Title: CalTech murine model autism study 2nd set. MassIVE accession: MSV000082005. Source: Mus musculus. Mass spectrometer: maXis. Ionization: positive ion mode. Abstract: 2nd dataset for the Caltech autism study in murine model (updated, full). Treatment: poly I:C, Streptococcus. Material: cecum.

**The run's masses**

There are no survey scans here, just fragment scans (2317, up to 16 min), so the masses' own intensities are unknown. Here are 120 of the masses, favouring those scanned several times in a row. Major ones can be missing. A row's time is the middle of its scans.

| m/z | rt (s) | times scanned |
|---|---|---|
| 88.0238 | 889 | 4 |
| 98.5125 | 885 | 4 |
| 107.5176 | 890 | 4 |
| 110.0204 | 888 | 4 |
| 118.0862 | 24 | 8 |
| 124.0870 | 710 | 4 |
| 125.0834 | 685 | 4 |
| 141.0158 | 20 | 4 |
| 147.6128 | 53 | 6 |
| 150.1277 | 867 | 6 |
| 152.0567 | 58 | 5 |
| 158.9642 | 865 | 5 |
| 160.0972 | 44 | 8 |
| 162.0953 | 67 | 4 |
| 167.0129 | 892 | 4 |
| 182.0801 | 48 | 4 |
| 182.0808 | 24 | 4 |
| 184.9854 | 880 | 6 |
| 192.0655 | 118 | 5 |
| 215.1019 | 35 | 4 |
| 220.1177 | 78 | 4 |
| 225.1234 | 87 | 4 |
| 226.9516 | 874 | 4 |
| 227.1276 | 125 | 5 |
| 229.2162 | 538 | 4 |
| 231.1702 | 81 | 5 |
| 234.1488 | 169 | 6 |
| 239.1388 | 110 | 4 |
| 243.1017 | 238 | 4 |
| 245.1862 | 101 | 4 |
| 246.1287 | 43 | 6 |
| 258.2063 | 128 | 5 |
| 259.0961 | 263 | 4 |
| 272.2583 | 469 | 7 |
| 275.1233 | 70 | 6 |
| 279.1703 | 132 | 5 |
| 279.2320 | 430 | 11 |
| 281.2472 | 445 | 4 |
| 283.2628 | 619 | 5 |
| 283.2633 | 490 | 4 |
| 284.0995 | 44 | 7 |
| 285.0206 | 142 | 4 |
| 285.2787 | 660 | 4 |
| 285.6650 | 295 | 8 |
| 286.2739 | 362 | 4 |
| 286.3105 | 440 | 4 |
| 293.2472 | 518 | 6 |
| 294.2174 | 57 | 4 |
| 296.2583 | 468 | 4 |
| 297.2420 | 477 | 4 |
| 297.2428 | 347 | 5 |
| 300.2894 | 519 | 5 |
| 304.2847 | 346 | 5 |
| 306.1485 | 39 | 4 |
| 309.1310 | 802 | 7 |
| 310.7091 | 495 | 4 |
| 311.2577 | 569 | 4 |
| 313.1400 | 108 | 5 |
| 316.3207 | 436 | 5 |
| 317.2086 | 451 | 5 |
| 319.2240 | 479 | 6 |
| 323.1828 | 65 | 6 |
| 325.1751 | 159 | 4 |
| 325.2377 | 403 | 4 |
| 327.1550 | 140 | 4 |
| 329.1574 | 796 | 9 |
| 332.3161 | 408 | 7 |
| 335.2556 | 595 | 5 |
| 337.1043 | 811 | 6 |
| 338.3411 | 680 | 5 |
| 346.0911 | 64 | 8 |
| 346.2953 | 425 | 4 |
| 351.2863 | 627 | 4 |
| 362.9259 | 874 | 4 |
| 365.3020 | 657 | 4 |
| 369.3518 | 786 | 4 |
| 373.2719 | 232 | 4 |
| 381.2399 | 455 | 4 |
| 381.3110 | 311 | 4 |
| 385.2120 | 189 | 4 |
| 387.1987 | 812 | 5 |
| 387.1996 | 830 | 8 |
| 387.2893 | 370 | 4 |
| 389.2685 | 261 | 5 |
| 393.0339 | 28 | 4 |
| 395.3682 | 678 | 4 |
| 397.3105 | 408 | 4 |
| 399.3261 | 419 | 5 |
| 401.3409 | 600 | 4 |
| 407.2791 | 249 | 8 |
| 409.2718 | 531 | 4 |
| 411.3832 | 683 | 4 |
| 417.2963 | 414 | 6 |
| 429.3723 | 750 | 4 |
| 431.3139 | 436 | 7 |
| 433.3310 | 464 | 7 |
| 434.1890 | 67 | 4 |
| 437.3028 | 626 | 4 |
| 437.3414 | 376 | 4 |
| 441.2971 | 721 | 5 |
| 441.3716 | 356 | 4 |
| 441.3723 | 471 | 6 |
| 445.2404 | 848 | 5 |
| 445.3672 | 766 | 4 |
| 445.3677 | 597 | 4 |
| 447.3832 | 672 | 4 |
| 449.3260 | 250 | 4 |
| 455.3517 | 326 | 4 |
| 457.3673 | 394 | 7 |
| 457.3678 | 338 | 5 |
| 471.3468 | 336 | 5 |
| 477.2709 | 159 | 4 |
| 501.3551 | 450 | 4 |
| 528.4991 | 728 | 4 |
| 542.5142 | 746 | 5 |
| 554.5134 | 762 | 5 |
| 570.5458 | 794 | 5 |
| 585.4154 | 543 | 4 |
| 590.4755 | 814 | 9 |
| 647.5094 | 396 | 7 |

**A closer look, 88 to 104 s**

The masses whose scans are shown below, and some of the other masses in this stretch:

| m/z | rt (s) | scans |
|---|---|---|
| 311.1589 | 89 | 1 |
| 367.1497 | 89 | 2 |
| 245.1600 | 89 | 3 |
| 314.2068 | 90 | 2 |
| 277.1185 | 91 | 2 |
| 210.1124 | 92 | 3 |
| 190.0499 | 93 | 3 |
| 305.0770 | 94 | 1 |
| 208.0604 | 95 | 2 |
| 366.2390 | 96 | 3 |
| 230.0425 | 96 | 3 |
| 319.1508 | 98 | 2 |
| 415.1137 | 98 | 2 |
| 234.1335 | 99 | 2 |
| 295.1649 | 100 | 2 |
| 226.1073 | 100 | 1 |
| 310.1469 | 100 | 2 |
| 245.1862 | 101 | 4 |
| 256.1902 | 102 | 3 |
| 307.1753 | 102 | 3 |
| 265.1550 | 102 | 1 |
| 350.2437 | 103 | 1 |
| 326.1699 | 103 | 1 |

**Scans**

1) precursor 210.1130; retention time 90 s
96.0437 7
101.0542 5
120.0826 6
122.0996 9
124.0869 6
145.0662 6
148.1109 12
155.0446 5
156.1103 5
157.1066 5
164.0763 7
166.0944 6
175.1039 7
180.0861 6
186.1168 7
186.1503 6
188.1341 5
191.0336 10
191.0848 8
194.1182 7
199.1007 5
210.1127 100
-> Ion formula C11H16NO3+; adduct and structure open.

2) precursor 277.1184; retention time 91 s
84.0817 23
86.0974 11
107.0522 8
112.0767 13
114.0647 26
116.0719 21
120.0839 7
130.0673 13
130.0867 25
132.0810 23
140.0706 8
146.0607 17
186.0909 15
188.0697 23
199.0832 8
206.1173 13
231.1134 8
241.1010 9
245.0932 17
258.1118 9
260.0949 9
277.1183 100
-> Ion C14H17N2O4+, likely [M+H]+ of C14H16N2O4; structure open. Confidence 0.84.
Peaks: m/z 84.0817 C5H10N+; m/z 86.0974 C5H12N+; m/z 112.0767 C6H10NO+; m/z 116.0719 C5H10NO2+; m/z 130.0867 C6H12NO2+; m/z 132.0810 C9H10N+; m/z 140.0706 C7H10NO2+; m/z 146.0607 C9H8NO+; m/z 186.0909 C12H12NO+ loss of C2H5NO3; m/z 188.0697 C11H10NO2+ loss of C3H7NO2; m/z 199.0832 C9H13NO4+•; m/z 206.1173 C12H16NO2+ loss of C2HNO2; m/z 231.1134 C13H15N2O2+ loss of CH2O2; m/z 245.0932 C13H13N2O3+ loss of CH4O; m/z 277.1183 C14H17N2O4+ (precursor)

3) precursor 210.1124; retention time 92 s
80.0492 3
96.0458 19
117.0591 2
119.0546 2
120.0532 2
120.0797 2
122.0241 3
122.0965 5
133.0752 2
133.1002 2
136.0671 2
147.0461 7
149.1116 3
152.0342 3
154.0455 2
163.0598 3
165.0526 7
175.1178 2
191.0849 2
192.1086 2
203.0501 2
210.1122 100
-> Ion C11H16NO3+, likely [M+H]+ of C11H15NO3; structure open.

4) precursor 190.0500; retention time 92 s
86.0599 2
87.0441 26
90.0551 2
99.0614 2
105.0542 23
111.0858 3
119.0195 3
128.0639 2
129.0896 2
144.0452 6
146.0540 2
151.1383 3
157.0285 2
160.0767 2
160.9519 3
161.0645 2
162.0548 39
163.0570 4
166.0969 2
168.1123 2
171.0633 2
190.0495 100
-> Ion C10H8NO3+, likely [M+H]+ of C10H7NO3; structure open.

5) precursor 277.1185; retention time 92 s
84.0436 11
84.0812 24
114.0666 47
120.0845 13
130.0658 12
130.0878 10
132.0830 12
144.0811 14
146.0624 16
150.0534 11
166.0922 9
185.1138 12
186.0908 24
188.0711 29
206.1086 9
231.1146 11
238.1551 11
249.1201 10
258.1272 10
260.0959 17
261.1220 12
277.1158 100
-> By mass alone: 144.0811 C10H10N+, 130.0658 C9H8N+, 84.0812 C5H10N+. No confident formula. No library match.

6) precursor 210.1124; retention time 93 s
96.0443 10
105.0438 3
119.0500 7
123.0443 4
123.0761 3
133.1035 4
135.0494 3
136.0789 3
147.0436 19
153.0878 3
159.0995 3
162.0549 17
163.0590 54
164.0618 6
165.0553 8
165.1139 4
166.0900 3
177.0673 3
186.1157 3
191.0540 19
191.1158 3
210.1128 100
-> Ion C11H16NO3+, likely [M+H]+ of C11H15NO3; structure open.

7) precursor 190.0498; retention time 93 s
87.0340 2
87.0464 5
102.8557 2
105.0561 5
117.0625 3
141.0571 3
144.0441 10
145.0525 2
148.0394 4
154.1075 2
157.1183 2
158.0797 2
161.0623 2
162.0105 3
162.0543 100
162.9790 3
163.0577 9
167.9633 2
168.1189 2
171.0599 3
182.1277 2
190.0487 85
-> Ion C10H8NO3+, likely [M+H]+ of C10H7NO3; structure open. This scan alone may not settle the call. Confidence 0.88.
Peaks: m/z 144.0441 C9H6NO+ loss of CH2O2; m/z 162.0543 C9H8NO2+ loss of CO; m/z 190.0487 C10H8NO3+ (precursor)

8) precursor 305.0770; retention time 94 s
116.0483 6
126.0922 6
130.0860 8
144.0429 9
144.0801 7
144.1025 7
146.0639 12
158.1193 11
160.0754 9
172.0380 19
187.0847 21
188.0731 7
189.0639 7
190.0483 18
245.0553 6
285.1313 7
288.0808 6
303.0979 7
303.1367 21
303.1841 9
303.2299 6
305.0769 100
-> Ion formula C14H13N2O6+; adduct and structure open. This scan alone may not settle the call.

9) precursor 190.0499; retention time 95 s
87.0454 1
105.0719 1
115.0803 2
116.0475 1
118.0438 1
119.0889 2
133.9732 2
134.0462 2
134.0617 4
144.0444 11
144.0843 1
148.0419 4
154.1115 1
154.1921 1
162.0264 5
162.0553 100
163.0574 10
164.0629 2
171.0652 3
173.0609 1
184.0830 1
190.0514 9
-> Ion C10H8NO3+, likely [M+H]+ of C10H7NO3; structure open. This scan alone may not settle the call. Confidence 0.77.
Candidates for C10H7NO3 [M+H]+, with the chance of each: 11% Kynurenic acid, O=C(O)c1cc(=O)c2ccccc2[nH]1; 89% none of these
Peaks: m/z 144.0444 C9H6NO+ loss of CH2O2; m/z 162.0553 C9H8NO2+ loss of CO; m/z 190.0514 C10H8NO3+ (precursor)

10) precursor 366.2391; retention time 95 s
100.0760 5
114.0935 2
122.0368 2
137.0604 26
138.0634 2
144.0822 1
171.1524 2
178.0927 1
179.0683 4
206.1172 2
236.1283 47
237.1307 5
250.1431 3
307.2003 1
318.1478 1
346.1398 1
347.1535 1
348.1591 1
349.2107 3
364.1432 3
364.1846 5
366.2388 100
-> Ion C19H32N3O4+, likely [M+H]+ of C19H31N3O4; structure open. Confidence 0.73.
Peaks: m/z 100.0760 C5H10NO+; m/z 137.0604 C8H9O2+; m/z 236.1283 C13H18NO3+; m/z 250.1431 C14H20NO3+; m/z 349.2107 C19H29N2O4+ loss of NH3; m/z 366.2388 C19H32N3O4+ (precursor)

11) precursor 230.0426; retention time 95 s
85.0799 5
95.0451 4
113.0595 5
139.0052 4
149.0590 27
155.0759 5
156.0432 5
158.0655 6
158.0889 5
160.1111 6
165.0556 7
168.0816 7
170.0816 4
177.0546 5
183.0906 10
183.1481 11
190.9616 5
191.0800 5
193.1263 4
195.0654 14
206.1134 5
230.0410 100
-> Tentative composition C10H9NNaO4+. Another ion of the same compound would help confirm this.

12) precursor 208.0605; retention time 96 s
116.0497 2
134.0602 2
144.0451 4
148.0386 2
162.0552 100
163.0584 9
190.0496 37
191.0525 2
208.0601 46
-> Ion formula C10H10NO4+; adduct and structure open. Confidence 1.00.
Peaks: m/z 144.0451 C9H6NO+ loss of CH2O2 + H2O; m/z 162.0552 C9H8NO2+ loss of CH2O2; m/z 190.0496 C10H8NO3+ loss of H2O; m/z 208.0601 C10H10NO4+ (precursor)

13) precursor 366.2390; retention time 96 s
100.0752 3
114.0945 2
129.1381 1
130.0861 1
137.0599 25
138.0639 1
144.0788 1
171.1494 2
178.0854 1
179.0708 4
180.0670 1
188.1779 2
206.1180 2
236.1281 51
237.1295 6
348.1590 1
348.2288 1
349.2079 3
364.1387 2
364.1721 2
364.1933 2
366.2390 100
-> Ion C19H32N3O4+, likely [M+H]+ of C19H31N3O4; structure open. Confidence 0.74.
Peaks: m/z 100.0752 C5H10NO+; m/z 137.0599 C8H9O2+; m/z 179.0708 C10H11O3+; m/z 236.1281 C13H18NO3+; m/z 366.2390 C19H32N3O4+ (precursor)

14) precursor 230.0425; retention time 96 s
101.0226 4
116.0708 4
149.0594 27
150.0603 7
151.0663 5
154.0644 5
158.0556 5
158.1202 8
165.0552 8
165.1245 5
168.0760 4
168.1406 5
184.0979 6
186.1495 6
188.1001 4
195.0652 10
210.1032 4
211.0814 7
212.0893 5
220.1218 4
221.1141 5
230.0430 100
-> Tentative composition C10H9NNaO4+. Another ion of the same compound would help confirm this.

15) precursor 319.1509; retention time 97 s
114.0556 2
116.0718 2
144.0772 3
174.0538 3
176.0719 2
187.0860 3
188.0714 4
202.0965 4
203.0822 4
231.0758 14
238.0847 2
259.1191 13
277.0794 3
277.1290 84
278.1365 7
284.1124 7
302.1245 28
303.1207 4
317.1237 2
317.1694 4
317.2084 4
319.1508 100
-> Tentative composition C14H19N6O3+. Confidence 0.77.
Peaks: m/z 188.0714 C11H10NO2+; m/z 202.0965 C11H12N3O+; m/z 203.0822 C11H11N2O2+; m/z 231.0758 C12H11N2O3+ loss of C2H8N4; m/z 259.1191 C13H15N4O2+ loss of CH4N2O; m/z 277.1290 C13H17N4O3+ loss of CH2N2; m/z 284.1124 C14H14N5O2+ loss of H2O + NH3; m/z 302.1245 C14H16N5O3+ loss of NH3; m/z 303.1207 C13H15N6O3+ loss of CH4; m/z 319.1508 C14H19N6O3+ (precursor)

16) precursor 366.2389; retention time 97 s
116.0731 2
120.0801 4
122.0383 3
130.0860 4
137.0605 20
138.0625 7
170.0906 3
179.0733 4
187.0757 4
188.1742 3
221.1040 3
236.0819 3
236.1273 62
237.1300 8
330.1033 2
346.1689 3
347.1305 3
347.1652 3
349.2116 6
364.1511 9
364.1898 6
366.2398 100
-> Tentative composition C19H32N3O4+. Confidence 0.60.
Peaks: m/z 120.0801 C8H10N+; m/z 130.0860 C6H12NO2+; m/z 137.0605 C8H9O2+; m/z 187.0757 C12H11O2+; m/z 188.1742 C9H22N3O+; m/z 236.1273 C13H18NO3+; m/z 349.2116 C19H29N2O4+ loss of NH3; m/z 366.2398 C19H32N3O4+ (precursor)

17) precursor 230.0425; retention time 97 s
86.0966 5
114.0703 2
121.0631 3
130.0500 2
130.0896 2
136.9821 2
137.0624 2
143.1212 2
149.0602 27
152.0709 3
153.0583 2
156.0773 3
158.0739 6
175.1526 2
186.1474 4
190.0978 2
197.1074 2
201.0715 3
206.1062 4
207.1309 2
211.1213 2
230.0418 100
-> Tentative composition C10H9NNaO4+. Another ion of the same compound would help confirm this.

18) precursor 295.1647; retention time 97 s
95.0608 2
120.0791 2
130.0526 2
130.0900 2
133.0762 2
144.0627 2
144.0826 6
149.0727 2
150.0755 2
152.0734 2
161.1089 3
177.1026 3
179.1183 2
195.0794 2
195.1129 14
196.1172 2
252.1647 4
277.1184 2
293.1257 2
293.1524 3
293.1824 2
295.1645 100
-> Tentatively H-Tyr-Leu-OH, CC(C)CC(NC(=O)C(N)Cc1ccc(O)cc1)C(=O)O or a related isomer (C15H22N2O4, [M+H]+). Confidence 0.66. Class: Carboxylic acids and derivatives. This scan alone may not settle the call.
Candidates for C15H22N2O4 [M+H]+, with the chance of each: 11% H-Tyr-Leu-OH, CC(C)CC(NC(=O)C(N)Cc1ccc(O)cc1)C(=O)O; 6% H-Tyr-Ile-OH, CCC(C)C(NC(=O)C(N)Cc1ccc(O)cc1)C(=O)O; 6% CCCCC(NC(=O)C(N)Cc1ccc(O)cc1)C(=O)O; 77% none of these
Peaks: m/z 95.0608 C5H7N2+; m/z 130.0526 C8H6N2+•; m/z 133.0762 C8H9N2+; m/z 150.0755 C5H12NO4+; m/z 177.1026 C10H13N2O+; m/z 179.1183 C10H15N2O+; m/z 195.0794 C14H11O+; m/z 195.1129 C10H15N2O2+; m/z 295.1645 C15H23N2O4+ (precursor)

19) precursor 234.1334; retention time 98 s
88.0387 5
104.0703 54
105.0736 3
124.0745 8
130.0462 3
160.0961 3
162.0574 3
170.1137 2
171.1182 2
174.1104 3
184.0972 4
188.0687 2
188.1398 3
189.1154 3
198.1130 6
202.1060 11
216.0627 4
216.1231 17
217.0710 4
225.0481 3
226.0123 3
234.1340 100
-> [M+H]+ of C10H19NO5; best candidate, uncertain: Methyl pantothenate, COC(=O)CCNC(=O)C(O)C(C)(C)CO. Confidence 0.58. Class: Carboxylic acids and derivatives.
Candidates for C10H19NO5 [M+H]+, with the chance of each: 58% Methyl pantothenate, COC(=O)CCNC(=O)C(O)C(C)(C)CO; 42% none of these
Peaks: m/z 88.0387 C3H6NO2+; m/z 104.0703 C4H10NO2+; m/z 124.0745 C7H10NO+; m/z 160.0961 C7H14NO3+ loss of C3H6O2; m/z 184.0972 C9H14NO3+; m/z 198.1130 C10H16NO3+ loss of 2 H2O; m/z 202.1060 C9H16NO4+ loss of CH4O; m/z 216.1231 C10H18NO4+ loss of H2O; m/z 234.1340 C10H20NO5+ (precursor)

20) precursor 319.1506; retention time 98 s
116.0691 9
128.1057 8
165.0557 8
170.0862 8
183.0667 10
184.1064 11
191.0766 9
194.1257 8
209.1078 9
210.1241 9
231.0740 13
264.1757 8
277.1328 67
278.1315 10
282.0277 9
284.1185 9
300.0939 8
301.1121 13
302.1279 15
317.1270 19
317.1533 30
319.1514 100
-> Tentative composition C14H19N6O3+. This scan alone may not settle the call.

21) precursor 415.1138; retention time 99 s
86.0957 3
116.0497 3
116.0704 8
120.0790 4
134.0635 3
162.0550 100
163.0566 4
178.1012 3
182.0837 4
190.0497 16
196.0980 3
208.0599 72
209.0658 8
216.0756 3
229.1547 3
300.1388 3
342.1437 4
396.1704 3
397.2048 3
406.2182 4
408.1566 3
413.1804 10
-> Ion formula C20H19N2O8+; adduct and structure open. Confidence 0.98.
Peaks: m/z 116.0704 C5H10NO2+; m/z 162.0550 C9H8NO2+; m/z 190.0497 C10H8NO3+; m/z 208.0599 C10H10NO4+

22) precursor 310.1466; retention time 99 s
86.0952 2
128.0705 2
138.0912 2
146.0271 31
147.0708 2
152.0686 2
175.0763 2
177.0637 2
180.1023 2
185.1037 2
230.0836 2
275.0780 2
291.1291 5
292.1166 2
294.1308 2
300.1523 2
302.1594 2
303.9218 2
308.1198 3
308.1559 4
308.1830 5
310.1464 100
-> By mass alone: 86.0952 C5H12N+. Tentative formulas, best first: C16H24NO3S+ 0.11. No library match.

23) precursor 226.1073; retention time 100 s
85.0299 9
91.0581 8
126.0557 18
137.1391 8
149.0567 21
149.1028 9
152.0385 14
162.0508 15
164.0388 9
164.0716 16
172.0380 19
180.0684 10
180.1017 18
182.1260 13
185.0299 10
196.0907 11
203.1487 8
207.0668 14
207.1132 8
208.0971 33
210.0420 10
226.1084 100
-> Ion C11H16NO4+, likely [M+H]+ of C11H15NO4; structure open.

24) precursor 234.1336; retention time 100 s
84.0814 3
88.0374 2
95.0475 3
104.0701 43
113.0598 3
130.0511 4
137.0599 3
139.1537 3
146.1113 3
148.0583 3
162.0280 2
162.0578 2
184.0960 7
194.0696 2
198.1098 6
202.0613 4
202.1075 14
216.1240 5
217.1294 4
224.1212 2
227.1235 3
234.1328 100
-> Ion C10H20NO5+, likely [M+H]+ of C10H19NO5; structure open. Confidence 0.91.
Candidates for C10H19NO5 [M+H]+, with the chance of each: 25% Hopantenic acid, CC(C)(CO)C(O)C(=O)NCCCC(=O)O; 11% Methyl pantothenate, COC(=O)CCNC(=O)C(O)C(C)(C)CO; 64% none of these
Peaks: m/z 84.0814 C5H10N+; m/z 104.0701 C4H10NO2+; m/z 113.0598 C6H9O2+; m/z 137.0599 C8H9O2+; m/z 184.0960 C9H14NO3+; m/z 202.1075 C9H16NO4+ loss of CH4O; m/z 216.1240 C10H18NO4+ loss of H2O; m/z 234.1328 C10H20NO5+ (precursor)

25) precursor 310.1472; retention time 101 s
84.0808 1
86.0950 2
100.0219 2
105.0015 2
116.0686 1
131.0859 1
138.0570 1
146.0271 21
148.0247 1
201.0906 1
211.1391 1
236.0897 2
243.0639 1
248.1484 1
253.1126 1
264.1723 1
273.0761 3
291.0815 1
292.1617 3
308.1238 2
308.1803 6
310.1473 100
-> By mass alone: 131.0859 C10H11+, 84.0808 C5H10N+. Tentative formulas, best first: C16H24NO3S+ 0.28. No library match.

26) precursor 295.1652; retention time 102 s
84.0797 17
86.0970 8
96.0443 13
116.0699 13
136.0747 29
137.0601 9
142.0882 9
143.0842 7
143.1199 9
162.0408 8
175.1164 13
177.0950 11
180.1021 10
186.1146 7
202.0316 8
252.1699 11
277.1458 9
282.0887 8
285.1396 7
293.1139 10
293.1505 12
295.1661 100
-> Tentative composition C15H23N2O4+.

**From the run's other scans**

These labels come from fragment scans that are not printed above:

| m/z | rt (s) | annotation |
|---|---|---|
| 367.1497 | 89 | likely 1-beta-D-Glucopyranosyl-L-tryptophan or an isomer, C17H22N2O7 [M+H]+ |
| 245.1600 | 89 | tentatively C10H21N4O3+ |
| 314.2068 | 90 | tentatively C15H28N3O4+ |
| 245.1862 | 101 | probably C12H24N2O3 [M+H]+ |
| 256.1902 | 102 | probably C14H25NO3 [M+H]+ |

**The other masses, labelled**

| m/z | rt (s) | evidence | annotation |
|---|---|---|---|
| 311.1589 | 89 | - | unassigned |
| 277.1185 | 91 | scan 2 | probably C14H16N2O4 [M+H]+ |
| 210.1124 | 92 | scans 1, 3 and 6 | probably C11H15NO3 [M+H]+ |
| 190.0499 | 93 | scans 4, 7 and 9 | probably C10H7NO3 [M+H]+ |
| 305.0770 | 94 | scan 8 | probably C14H13N2O6+ |
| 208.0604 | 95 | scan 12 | C10H10NO4+ |
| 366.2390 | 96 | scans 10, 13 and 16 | probably C19H31N3O4 [M+H]+ |
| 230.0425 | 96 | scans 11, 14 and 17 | tentatively C10H9NNaO4+ |
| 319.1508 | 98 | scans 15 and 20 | tentatively C14H19N6O3+ |
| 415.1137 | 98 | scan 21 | C20H19N2O8+ |
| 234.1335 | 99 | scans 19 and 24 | tentatively Methyl pantothenate, C10H19NO5 [M+H]+ |
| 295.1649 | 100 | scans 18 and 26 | tentatively H-Tyr-Leu-OH or an isomer, C15H22N2O4 [M+H]+ |
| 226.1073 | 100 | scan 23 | probably C11H15NO4 [M+H]+ |
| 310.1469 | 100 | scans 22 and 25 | unassigned |
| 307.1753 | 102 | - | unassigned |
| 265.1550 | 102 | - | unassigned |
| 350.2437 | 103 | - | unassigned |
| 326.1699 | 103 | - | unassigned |